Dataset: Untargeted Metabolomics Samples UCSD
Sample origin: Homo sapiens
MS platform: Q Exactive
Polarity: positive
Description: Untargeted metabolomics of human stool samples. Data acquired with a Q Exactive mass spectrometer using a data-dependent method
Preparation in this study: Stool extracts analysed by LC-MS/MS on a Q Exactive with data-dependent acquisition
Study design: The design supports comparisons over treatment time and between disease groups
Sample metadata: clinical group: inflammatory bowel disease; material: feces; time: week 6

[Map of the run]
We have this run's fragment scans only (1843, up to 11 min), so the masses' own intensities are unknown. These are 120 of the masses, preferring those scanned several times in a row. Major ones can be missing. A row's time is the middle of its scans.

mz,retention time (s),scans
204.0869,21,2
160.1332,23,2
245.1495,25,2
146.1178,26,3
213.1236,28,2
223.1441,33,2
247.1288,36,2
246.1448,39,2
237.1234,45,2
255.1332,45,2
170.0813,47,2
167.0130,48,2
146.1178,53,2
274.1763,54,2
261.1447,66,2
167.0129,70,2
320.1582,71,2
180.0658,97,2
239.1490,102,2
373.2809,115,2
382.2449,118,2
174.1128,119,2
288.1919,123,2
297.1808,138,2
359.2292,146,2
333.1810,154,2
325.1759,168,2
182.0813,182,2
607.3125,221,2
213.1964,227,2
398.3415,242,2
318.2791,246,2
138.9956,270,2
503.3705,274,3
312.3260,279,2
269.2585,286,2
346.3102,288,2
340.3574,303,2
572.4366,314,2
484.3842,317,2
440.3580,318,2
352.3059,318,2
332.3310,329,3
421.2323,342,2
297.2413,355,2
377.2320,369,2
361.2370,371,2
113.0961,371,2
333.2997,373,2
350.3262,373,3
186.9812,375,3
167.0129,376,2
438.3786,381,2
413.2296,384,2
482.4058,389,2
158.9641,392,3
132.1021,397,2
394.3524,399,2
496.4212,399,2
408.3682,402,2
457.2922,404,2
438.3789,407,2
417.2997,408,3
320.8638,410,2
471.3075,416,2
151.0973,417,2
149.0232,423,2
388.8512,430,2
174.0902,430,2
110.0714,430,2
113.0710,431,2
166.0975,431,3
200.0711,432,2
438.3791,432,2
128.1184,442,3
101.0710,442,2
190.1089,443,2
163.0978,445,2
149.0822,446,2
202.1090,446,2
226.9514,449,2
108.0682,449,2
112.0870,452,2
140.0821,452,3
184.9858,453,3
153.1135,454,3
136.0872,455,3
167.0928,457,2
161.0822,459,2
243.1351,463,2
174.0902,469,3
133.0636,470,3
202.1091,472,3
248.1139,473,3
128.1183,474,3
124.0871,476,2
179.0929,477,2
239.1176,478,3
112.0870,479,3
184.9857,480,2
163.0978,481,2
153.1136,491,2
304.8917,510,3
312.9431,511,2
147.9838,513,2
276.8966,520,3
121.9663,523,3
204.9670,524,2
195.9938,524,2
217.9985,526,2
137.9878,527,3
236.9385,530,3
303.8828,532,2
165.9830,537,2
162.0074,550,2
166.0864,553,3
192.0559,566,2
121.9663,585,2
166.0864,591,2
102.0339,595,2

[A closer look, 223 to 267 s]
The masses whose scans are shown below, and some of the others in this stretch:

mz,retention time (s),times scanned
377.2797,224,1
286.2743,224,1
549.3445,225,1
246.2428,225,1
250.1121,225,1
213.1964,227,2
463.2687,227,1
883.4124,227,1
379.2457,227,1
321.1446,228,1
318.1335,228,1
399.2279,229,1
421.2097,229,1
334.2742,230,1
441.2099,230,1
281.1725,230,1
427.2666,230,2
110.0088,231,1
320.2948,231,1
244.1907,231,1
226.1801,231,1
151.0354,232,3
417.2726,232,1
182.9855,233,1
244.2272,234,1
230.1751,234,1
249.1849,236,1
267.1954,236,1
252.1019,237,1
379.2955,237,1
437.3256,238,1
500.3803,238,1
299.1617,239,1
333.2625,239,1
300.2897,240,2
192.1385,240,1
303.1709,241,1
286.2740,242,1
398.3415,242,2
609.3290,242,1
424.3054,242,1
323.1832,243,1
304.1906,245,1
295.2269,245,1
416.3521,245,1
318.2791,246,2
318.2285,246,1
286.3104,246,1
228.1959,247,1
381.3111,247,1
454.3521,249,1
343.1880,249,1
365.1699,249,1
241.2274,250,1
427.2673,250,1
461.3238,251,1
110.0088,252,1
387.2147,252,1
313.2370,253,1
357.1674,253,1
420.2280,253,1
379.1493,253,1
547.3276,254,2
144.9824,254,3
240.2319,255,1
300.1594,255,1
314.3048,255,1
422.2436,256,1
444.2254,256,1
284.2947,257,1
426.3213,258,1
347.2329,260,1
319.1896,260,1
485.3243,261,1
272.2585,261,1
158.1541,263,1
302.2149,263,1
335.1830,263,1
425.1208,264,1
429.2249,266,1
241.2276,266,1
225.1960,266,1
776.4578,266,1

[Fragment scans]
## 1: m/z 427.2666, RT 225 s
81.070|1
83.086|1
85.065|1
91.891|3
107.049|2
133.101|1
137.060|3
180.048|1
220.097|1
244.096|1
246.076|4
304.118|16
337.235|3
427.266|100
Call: Ion formula probably C21H40NaO7+. Another ion of the same compound would help confirm this.

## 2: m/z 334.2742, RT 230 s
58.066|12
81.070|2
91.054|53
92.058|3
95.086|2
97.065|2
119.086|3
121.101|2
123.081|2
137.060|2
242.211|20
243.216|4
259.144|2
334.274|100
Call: C21H36NO2+; most likely C21H36NO2 as [M]+. No structure assigned.
Assigned peaks:
  58.066 C3H8N+
  91.054 C7H7+
  119.086 C9H11+
  242.211 C14H28NO2+ loss of C7H8
  334.274 C21H36NO2+ (precursor)
Structure candidates for C21H36NO2 [M]+, most likely first:
  0.22 C[N+](C)(CCCCCCCCCCCC(=O)O)Cc1ccccc1 (in silico)
  0.78 not listed

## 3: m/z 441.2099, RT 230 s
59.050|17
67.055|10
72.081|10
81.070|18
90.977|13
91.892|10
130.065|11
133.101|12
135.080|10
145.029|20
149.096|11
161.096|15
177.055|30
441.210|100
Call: By mass alone: 149.096 C10H13O+, 135.080 C9H11O+, 133.101 C10H13+, 130.065 C9H8N+, 81.070 C6H9+, 72.081 C4H10N+, 67.055 C5H7+, 59.050 C3H7O+. Often a marker: 130.065 (indole methylene); isomers are possible.

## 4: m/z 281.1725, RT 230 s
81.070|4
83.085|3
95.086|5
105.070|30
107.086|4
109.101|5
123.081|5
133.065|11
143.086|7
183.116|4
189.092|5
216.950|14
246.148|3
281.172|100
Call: Ion formula probably C14H26NaO4+. This spectrum alone may not be enough to confirm it.
Assigned peaks:
  81.070 C6H9+
  83.085 C6H11+
  95.086 C7H11+
  105.070 C8H9+
  107.086 C8H11+
  109.101 C8H13+
  123.081 C8H11O+
  133.065 C9H9O+
  143.086 C11H11+
  281.172 C14H26NaO4+ (precursor)

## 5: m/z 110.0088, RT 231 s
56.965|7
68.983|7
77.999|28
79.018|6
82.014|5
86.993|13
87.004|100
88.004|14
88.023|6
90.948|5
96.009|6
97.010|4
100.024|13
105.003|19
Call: Reads as magnesium adduct ion (MgC3H4NO2+).

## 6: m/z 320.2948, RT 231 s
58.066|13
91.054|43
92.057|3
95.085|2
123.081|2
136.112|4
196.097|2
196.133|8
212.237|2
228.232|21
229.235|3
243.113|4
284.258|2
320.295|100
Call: C21H38NO+; most likely C21H38NO as [M]+. No structure assigned. Likely class: Benzene and substituted derivatives.
Assigned peaks:
  58.066 C3H8N+
  91.054 C7H7+
  95.085 C7H11+
  136.112 C9H14N+
  212.237 C14H30N+
  228.232 C14H30NO+ loss of C7H8
  320.295 C21H38NO+ (precursor)
Structure candidates for C21H38NO [M]+, most likely first:
  0.49 benzyl-(12-hydroxydodecyl)-dimethylazanium, C[N+](C)(CCCCCCCCCCCCO)Cc1ccccc1
  0.19 benzyl-(2-hydroxydodecyl)-dimethylazanium, CCCCCCCCCCC(O)C[N+](C)(C)Cc1ccccc1
  0.05 benzyl-(11-hydroxydodecyl)-dimethylazanium, CC(O)CCCCCCCCCC[N+](C)(C)Cc1ccccc1
  0.27 not listed

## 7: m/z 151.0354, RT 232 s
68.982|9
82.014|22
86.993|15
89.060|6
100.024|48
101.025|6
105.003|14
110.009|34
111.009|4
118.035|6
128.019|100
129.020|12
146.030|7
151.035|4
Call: Reads as magnesium adduct ion (MgC5H7N2O2+).

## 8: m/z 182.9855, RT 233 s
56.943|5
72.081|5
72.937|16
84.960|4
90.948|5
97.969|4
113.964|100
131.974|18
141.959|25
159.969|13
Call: Reads as inorganic or metal-containing ion.

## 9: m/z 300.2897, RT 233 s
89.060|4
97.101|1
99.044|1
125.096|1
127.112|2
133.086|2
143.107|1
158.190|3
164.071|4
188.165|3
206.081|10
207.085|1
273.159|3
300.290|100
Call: Ion formula probably C18H38NO2+.

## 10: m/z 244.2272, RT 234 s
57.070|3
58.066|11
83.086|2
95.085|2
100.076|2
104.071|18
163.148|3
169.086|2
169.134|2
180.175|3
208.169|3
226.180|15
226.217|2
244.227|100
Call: Ion formula probably C14H30NO2+. Another ion of the same compound would help confirm this.
Assigned peaks:
  57.070 C4H9+
  58.066 C3H8N+
  83.086 C6H11+
  95.085 C7H11+
  100.076 C5H10NO+
  104.071 C4H10NO2+
  163.148 C12H19+
  180.175 C12H22N+
  226.217 C14H28NO+ loss of H2O
  244.227 C14H30NO2+ (precursor)

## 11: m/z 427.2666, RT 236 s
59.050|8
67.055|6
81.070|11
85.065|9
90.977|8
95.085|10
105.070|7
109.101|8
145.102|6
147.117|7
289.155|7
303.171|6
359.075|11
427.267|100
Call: Ion formula probably C21H40NaO7+. Another ion of the same compound would help confirm this.
Assigned peaks:
  59.050 C3H7O+
  67.055 C5H7+
  81.070 C6H9+
  85.065 C5H9O+
  95.085 C7H11+
  105.070 C8H9+
  109.101 C8H13+
  145.102 C11H13+
  147.117 C11H15+
  427.267 C21H40NaO7+ (precursor)

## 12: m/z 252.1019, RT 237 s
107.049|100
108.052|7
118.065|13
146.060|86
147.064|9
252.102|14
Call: C16H14NO2+; most likely C16H13NO2 as [M+H]+. No structure assigned.
Assigned peaks:
  107.049 C7H7O+
  118.065 C8H8N+
  146.060 C9H8NO+
  252.102 C16H14NO2+ (precursor)
Structure candidates for C16H13NO2 [M+H]+, most likely first:
  0.19 1-[(4-hydroxyphenyl)methyl]indole-3-carbaldehyde, O=Cc1cn(Cc2ccc(O)cc2)c2ccccc12
  0.81 not listed

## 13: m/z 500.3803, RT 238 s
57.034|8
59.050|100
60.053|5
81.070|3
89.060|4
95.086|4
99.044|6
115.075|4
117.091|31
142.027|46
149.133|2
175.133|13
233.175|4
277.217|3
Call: [M+NH4]+ of C24H50O9; best candidate, uncertain: PPG (8), CC(O)COC(C)COC(C)COC(C)COC(C)COC(C)COC(C)COC(C)CO.
Assigned peaks:
  57.034 C3H5O+
  59.050 C3H7O+
  89.060 C4H9O2+
  99.044 C5H7O2+
  115.075 C6H11O2+
  117.091 C6H13O2+
  142.027 C6H6O4+•
  175.133 C9H19O3+
Structure candidates for C24H50O9 [M+NH4]+, most likely first:
  0.68 PPG (8), CC(O)COC(C)COC(C)COC(C)COC(C)COC(C)COC(C)COC(C)CO
  0.06 CC(O)COC(C)COC(C)COC(C)COCC(C)OCC(C)OCC(C)OCC(C)O
  0.26 not listed

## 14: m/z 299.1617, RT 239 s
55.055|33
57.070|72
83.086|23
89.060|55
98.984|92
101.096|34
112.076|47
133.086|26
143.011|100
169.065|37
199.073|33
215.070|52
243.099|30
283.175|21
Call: Precursor loses C4H8 to 243.099. By mass alone: 133.086 C6H13O3+, 112.076 C6H10NO+, 101.096 C6H13O+, 89.060 C4H9O2+, 83.086 C6H11+, 57.070 C4H9+, 55.055 C4H7+. Often a marker: 133.086 (polyethylene glycol unit), 89.060 (polyethylene glycol unit); isomers are possible.

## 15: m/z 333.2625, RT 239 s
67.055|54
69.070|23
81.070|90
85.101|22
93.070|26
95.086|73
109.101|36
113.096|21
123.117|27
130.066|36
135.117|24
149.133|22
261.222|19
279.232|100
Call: C18H37O5+; most likely C18H36O5 as [M+H]+. No structure assigned.
Assigned peaks:
  67.055 C5H7+
  69.070 C5H9+
  81.070 C6H9+
  85.101 C6H13+
  93.070 C7H9+
  95.086 C7H11+
  109.101 C8H13+
  113.096 C7H13O+
  123.117 C9H15+
  135.117 C10H15+
  149.133 C11H17+
  261.222 C18H29O+
  279.232 C18H31O2+ loss of 3 H2O
Structure candidates for C18H36O5 [M+H]+, most likely first:
  0.05 CCCCCC(O)C(O)CC(O)CCCCCCCCC(=O)O (in silico)
  0.04 9,10,13-trihydroxystearic acid, CCCCCC(O)CCC(O)C(O)CCCCCCCC(=O)O
  0.03 9,12,13-trihydroxyoctadecanoic acid, CCCCCC(O)C(O)CCC(O)CCCCCCCC(=O)O (in silico)
  0.88 not listed

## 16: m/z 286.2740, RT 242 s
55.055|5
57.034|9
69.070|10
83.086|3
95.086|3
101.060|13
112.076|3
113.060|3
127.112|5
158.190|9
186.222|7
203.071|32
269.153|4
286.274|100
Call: Ion formula probably C17H36NO2+.
Assigned peaks:
  55.055 C4H7+
  57.034 C3H5O+
  69.070 C5H9+
  83.086 C6H11+
  95.086 C7H11+
  101.060 C5H9O2+
  112.076 C6H10NO+
  113.060 C6H9O2+
  127.112 C8H15O+
  158.190 C10H24N+
  186.222 C12H28N+
  286.274 C17H36NO2+ (precursor)

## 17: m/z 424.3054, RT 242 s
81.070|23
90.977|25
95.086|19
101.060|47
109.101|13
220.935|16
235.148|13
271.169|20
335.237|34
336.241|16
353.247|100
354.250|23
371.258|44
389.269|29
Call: C24H42NO5+; most likely C24H38O5 as [M+NH4]+. No structure assigned.
Assigned peaks:
  81.070 C6H9+
  95.086 C7H11+
  101.060 C5H9O2+
  109.101 C8H13+
  335.237 C24H31O+
  353.247 C24H33O2+
  371.258 C24H35O3+ loss of 2 H2O + NH3
  389.269 C24H37O4+ loss of H2O + NH3
Structure candidates for C24H38O5 [M+NH4]+, most likely first:
  0.25 3-alpha-7-beta-12-keto, CC(CCC(=O)O)C1CCC2C3C(O)CC4CC(O)CCC4(C)C3CC(=O)C12C
  0.11 7-Ketodeoxycholic acid, CC(CCC(=O)O)C1CCC2C3C(=O)CC4CC(O)CCC4(C)C3CC(O)C12C
  0.05 CC(CCC(=O)O)C1CCC2C3C(=CC(O)C12C)C1(C)CCC(O)CC1CC3O
  0.59 not listed

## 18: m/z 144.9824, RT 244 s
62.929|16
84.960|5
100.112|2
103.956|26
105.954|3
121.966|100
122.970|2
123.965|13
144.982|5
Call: Reads as inorganic or metal-containing ion.

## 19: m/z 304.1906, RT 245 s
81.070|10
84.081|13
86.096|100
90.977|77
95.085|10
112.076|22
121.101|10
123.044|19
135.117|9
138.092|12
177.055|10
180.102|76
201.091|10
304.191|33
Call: Ion formula C18H26NO3+; adduct and structure open.
Assigned peaks:
  81.070 C6H9+
  84.081 C5H10N+
  86.096 C5H12N+
  95.085 C7H11+
  112.076 C6H10NO+
  121.101 C9H13+
  123.044 C7H7O2+
  135.117 C10H15+
  138.092 C8H12NO+
  177.055 C10H9O3+
  180.102 C10H14NO2+
  201.091 C13H13O2+
  304.191 C18H26NO3+ (precursor)

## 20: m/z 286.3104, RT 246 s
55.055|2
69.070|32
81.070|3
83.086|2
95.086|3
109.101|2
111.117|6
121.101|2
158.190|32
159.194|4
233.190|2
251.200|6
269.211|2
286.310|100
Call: Ion formula C18H40NO+; adduct and structure open.
Assigned peaks:
  55.055 C4H7+
  69.070 C5H9+
  81.070 C6H9+
  83.086 C6H11+
  95.086 C7H11+
  109.101 C8H13+
  111.117 C8H15+
  158.190 C10H24N+
  286.310 C18H40NO+ (precursor)

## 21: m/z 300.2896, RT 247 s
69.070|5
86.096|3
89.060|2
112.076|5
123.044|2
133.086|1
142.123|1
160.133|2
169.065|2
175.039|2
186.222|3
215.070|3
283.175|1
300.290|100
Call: Ion formula C18H38NO2+; adduct and structure open.
Assigned peaks:
  69.070 C5H9+
  86.096 C5H12N+
  112.076 C6H10NO+
  142.123 C8H16NO+
  160.133 C8H18NO2+
  186.222 C12H28N+
  300.290 C18H38NO2+ (precursor)

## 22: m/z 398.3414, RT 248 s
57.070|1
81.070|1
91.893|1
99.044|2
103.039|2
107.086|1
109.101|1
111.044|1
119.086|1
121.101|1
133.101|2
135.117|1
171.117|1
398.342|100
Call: Ion formula probably C27H44NO+. A better scan would help confirm this.
Assigned peaks:
  57.070 C4H9+
  81.070 C6H9+
  107.086 C8H11+
  109.101 C8H13+
  119.086 C9H11+
  121.101 C9H13+
  133.101 C10H13+
  135.117 C10H15+
  171.117 C13H15+
  398.342 C27H44NO+ (precursor)

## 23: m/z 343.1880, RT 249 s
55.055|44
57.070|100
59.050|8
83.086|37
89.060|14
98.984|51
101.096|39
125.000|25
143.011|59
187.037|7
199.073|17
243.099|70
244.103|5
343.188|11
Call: C14H32O7P+; most likely C14H31O7P as [M+H]+. No structure assigned. Likely class: Organic phosphoric acids and derivatives.
Assigned peaks:
  55.055 C4H7+
  57.070 C4H9+
  59.050 C3H7O+
  83.086 C6H11+
  89.060 C4H9O2+
  98.984 H4O4P+
  101.096 C6H13O+
  125.000 C2H6O4P+
  143.011 C2H8O5P+
  187.037 C4H12O6P+
  199.073 C6H16O5P+
  243.099 C8H20O6P+
  343.188 C14H32O7P+ (precursor)

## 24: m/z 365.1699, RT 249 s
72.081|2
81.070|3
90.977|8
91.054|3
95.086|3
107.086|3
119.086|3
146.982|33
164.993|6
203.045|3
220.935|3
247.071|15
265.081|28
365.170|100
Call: Comes out with scan 23, and the two masses fit one molecule, C14H31O7P, as [M+H]+ there and [M+Na]+ here. [M+Na]+ of C14H31O7P, probably bis(2-butoxyethyl) 2-hydroxyethyl phosphate, CCCCOCCOP(=O)(OCCO)OCCOCCCC. Likely class: Organic phosphoric acids and derivatives.
Assigned peaks:
  81.070 C6H9+
  91.054 C7H7+
  95.086 C7H11+
  107.086 C8H11+
  119.086 C9H11+
  146.982 C2H5NaO4P+
  164.993 C2H7NaO5P+
  203.045 C6H13NaO4P+
  247.071 C8H17NaO5P+
  265.081 C8H19NaO6P+
  365.170 C14H31NaO7P+ (precursor)
Structure candidates for C14H31O7P [M+Na]+, most likely first:
  0.71 bis(2-butoxyethyl) 2-hydroxyethyl phosphate, CCCCOCCOP(=O)(OCCO)OCCOCCCC
  0.29 not listed

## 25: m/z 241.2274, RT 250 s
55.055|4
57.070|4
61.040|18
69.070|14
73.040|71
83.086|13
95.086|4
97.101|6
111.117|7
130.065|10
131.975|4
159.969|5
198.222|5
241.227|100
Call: C14H29N2O+; most likely C14H28N2O as [M+H]+. No structure assigned.
Assigned peaks:
  55.055 C4H7+
  57.070 C4H9+
  69.070 C5H9+
  73.040 C2H5N2O+
  83.086 C6H11+
  95.086 C7H11+
  97.101 C7H13+
  111.117 C8H15+
  198.222 C13H28N+ loss of HNCO
  241.227 C14H29N2O+ (precursor)
Structure candidates for C14H28N2O [M+H]+, most likely first:
  0.08 5,5-dipentyl-1,3-diazinan-2-one, CCCCCC1(CCCCC)CNC(=O)NC1
  0.08 4-undecylimidazolidin-2-one, CCCCCCCCCCCC1CNC(=O)N1
  0.84 not listed

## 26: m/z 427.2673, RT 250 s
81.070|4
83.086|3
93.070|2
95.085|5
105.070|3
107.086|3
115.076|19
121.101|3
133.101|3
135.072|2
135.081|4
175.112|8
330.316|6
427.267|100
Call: By mass alone: 135.081 C9H11O+, 133.101 C10H13+, 121.101 C9H13+, 115.076 C6H11O2+, 107.086 C8H11+, 105.070 C8H9+, 95.085 C7H11+, 93.070 C7H9+, 83.086 C6H11+, 81.070 C6H9+.

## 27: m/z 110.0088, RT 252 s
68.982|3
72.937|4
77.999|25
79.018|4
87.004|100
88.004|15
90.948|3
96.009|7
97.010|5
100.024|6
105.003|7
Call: Reads as magnesium adduct ion (MgC3H4NO2+).

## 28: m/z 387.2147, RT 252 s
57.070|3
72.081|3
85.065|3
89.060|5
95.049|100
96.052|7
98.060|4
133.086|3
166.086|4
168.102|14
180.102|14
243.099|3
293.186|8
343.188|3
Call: Ion formula probably C16H36O8P+. This spectrum alone may not be enough to confirm it.
Assigned peaks:
  89.060 C4H9O2+
  95.049 C6H7O+

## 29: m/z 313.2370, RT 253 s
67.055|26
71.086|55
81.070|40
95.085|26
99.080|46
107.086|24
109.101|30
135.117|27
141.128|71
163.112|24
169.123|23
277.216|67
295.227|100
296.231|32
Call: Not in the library, but it fragments like FA 18:2;O offset by +15.9949 = +O. (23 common, 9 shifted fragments) That gives C18H32O4 ([M+H]+). The formula is firmer than the structure.
Assigned peaks:
  67.055 C5H7+
  71.086 C5H11+
  81.070 C6H9+
  95.085 C7H11+
  99.080 C6H11O+
  107.086 C8H11+
  109.101 C8H13+
  135.117 C10H15+
  163.112 C11H15O+
  169.123 C10H17O2+
  277.216 C18H29O2+ loss of 2 H2O
  295.227 C18H31O3+ loss of H2O

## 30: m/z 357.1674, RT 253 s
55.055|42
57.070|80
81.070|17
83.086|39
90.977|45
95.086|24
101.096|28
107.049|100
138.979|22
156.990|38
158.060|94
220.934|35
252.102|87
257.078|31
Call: Ion formula probably C19H26NaO5+.
Assigned peaks:
  55.055 C4H7+
  57.070 C4H9+
  81.070 C6H9+
  83.086 C6H11+
  95.086 C7H11+
  101.096 C6H13O+
  107.049 C7H7O+
  257.078 C13H14NaO4+

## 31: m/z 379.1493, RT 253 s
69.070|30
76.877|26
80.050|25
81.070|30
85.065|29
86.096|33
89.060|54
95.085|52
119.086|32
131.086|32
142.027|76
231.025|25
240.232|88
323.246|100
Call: By mass alone: 131.086 C10H11+, 119.086 C9H11+, 95.085 C7H11+, 89.060 C4H9O2+, 86.096 C5H12N+, 85.065 C5H9O+, 81.070 C6H9+, 80.050 C5H6N+, 69.070 C5H9+. Often a marker: 89.060 (polyethylene glycol unit), 86.096 (leucine or isoleucine immonium); isomers are possible.

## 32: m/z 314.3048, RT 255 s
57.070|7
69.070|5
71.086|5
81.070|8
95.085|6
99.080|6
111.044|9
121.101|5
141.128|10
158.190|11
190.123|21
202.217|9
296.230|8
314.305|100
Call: By mass alone: 158.190 C10H24N+, 141.128 C9H17O+, 111.044 C6H7O2+, 99.080 C6H11O+, 95.085 C7H11+, 81.070 C6H9+, 71.086 C5H11+, 69.070 C5H9+, 57.070 C4H9+.

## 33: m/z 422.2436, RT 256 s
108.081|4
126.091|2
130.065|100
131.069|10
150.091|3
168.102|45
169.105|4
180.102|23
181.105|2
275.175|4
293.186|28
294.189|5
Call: C25H32N3O3+; most likely C25H31N3O3 as [M+H]+. No structure assigned.
Assigned peaks:
  108.081 C7H10N+
  130.065 C9H8N+
  168.102 C9H14NO2+
  180.102 C10H14NO2+
  293.186 C16H25N2O3+

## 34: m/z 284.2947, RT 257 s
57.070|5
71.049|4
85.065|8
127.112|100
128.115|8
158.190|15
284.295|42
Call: Ion formula C18H38NO+; adduct and structure open.
Assigned peaks:
  57.070 C4H9+
  71.049 C4H7O+
  85.065 C5H9O+
  127.112 C8H15O+
  158.190 C10H24N+
  284.295 C18H38NO+ (precursor)

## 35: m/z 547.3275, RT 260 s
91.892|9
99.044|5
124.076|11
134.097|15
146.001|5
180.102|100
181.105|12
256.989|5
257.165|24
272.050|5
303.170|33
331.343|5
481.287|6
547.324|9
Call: Ion formula probably C32H43N4O4+.
Assigned peaks:
  99.044 C5H7O2+
  124.076 C7H10NO+
  134.097 C9H12N+
  180.102 C10H14NO2+
  257.165 C16H21N2O+
  303.170 C17H23N2O3+
  547.324 C32H43N4O4+ (precursor)

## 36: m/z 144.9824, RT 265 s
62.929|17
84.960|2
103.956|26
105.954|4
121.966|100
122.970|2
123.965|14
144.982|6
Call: Reads as inorganic or metal-containing ion.

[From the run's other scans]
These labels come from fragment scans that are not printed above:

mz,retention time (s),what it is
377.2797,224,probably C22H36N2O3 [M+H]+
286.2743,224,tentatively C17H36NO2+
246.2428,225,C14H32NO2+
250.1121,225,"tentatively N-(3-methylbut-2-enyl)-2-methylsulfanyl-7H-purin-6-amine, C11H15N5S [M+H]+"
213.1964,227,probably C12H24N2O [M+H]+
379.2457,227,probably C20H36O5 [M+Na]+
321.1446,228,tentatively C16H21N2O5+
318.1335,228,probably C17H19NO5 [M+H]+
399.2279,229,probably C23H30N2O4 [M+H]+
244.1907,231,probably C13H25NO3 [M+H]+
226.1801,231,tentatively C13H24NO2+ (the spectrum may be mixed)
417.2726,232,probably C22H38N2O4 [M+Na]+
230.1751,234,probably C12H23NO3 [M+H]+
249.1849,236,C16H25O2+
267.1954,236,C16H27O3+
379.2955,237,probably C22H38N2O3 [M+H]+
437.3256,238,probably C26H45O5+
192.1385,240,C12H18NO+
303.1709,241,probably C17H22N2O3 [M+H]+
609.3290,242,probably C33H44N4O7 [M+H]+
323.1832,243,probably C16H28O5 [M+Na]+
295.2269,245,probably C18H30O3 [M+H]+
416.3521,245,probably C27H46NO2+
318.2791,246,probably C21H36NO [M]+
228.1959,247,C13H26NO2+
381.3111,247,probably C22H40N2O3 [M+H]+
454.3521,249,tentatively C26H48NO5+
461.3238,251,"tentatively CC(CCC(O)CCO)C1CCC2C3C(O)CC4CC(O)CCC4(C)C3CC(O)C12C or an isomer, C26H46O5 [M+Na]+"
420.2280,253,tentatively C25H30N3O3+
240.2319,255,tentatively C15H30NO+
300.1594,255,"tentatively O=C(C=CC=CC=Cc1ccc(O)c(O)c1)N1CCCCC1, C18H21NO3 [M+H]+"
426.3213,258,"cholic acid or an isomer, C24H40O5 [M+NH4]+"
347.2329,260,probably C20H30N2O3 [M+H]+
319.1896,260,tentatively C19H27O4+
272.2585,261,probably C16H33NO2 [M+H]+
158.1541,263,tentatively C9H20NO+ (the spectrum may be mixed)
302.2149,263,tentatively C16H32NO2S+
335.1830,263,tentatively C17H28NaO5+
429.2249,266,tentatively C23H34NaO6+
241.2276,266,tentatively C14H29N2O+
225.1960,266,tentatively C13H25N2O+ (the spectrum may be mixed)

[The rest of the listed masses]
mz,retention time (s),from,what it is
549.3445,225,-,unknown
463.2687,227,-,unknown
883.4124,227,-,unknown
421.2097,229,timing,probably [M+Na]+ of the molecule that gives 399.2279 (C23H30N2O4)
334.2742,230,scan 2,probably C21H36NO2 [M]+
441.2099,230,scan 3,unknown
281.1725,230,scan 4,tentatively C14H26NaO4+
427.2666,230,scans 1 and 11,tentatively C21H40NaO7+
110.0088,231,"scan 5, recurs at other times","probably a magnesium adduct ion (perhaps background, or a peak's tail)"
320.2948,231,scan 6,probably C21H38NO [M]+
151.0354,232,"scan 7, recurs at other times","probably a magnesium adduct ion (perhaps background, or a peak's tail)"
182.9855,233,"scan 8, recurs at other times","probably an inorganic or metal-containing ion (perhaps background, or a peak's tail)"
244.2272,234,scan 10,tentatively C14H30NO2+
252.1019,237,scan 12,probably C16H13NO2 [M+H]+
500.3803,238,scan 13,"tentatively PPG (8), C24H50O9 [M+NH4]+, usually a lab contaminant"
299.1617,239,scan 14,unknown
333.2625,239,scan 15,probably C18H36O5 [M+H]+
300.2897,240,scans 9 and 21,tentatively C18H38NO2+
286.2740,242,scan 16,tentatively C17H36NO2+
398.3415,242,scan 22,tentatively C27H44NO+
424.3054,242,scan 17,probably C24H38O5 [M+NH4]+
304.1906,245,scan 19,C18H26NO3+
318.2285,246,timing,probably [M+NH4]+ of the molecule that gives 323.1832 (C16H28O5)
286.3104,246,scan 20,C18H40NO+
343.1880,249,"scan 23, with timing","probably [M+H]+ of the molecule that gives 365.1699 (likely bis(2-butoxyethyl) 2-hydroxyethyl phosphate), usually a lab contaminant"
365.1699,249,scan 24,"likely bis(2-butoxyethyl) 2-hydroxyethyl phosphate, C14H31O7P [M+Na]+, usually a lab contaminant"
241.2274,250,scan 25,probably C14H28N2O [M+H]+
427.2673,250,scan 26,unknown
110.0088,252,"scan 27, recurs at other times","probably a magnesium adduct ion (perhaps background, or a peak's tail)"
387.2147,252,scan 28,tentatively C16H36O8P+
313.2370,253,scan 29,probably C18H32O4 [M+H]+
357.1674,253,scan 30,tentatively C19H26NaO5+
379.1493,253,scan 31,unknown
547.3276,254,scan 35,tentatively C32H43N4O4+
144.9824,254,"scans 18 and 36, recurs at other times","probably an inorganic or metal-containing ion (perhaps background, or a peak's tail)"
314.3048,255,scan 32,unknown
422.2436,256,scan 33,probably C25H31N3O3 [M+H]+
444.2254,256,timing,probably [M+Na]+ of the molecule that gives 422.2436 (C25H31N3O3)
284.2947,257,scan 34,C18H38NO+
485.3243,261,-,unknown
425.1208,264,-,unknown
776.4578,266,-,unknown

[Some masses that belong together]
- At 229 s, 2 masses probably come from one molecule, C23H30N2O4: 399.2279 [M+H]+ and 421.2097 [M+Na]+.
- At 243 s, 2 masses probably come from one molecule, C16H28O5: 323.1832 [M+Na]+ and 318.2285 [M+NH4]+.
- At 249 s, 2 masses probably come from one molecule, likely bis(2-butoxyethyl) 2-hydroxyethyl phosphate (C14H31O7P), usually a lab contaminant: 365.1699 [M+Na]+ and 343.1880 [M+H]+.
- At 256 s, 2 masses probably come from one molecule, C25H31N3O3: 422.2436 [M+H]+ and 444.2254 [M+Na]+.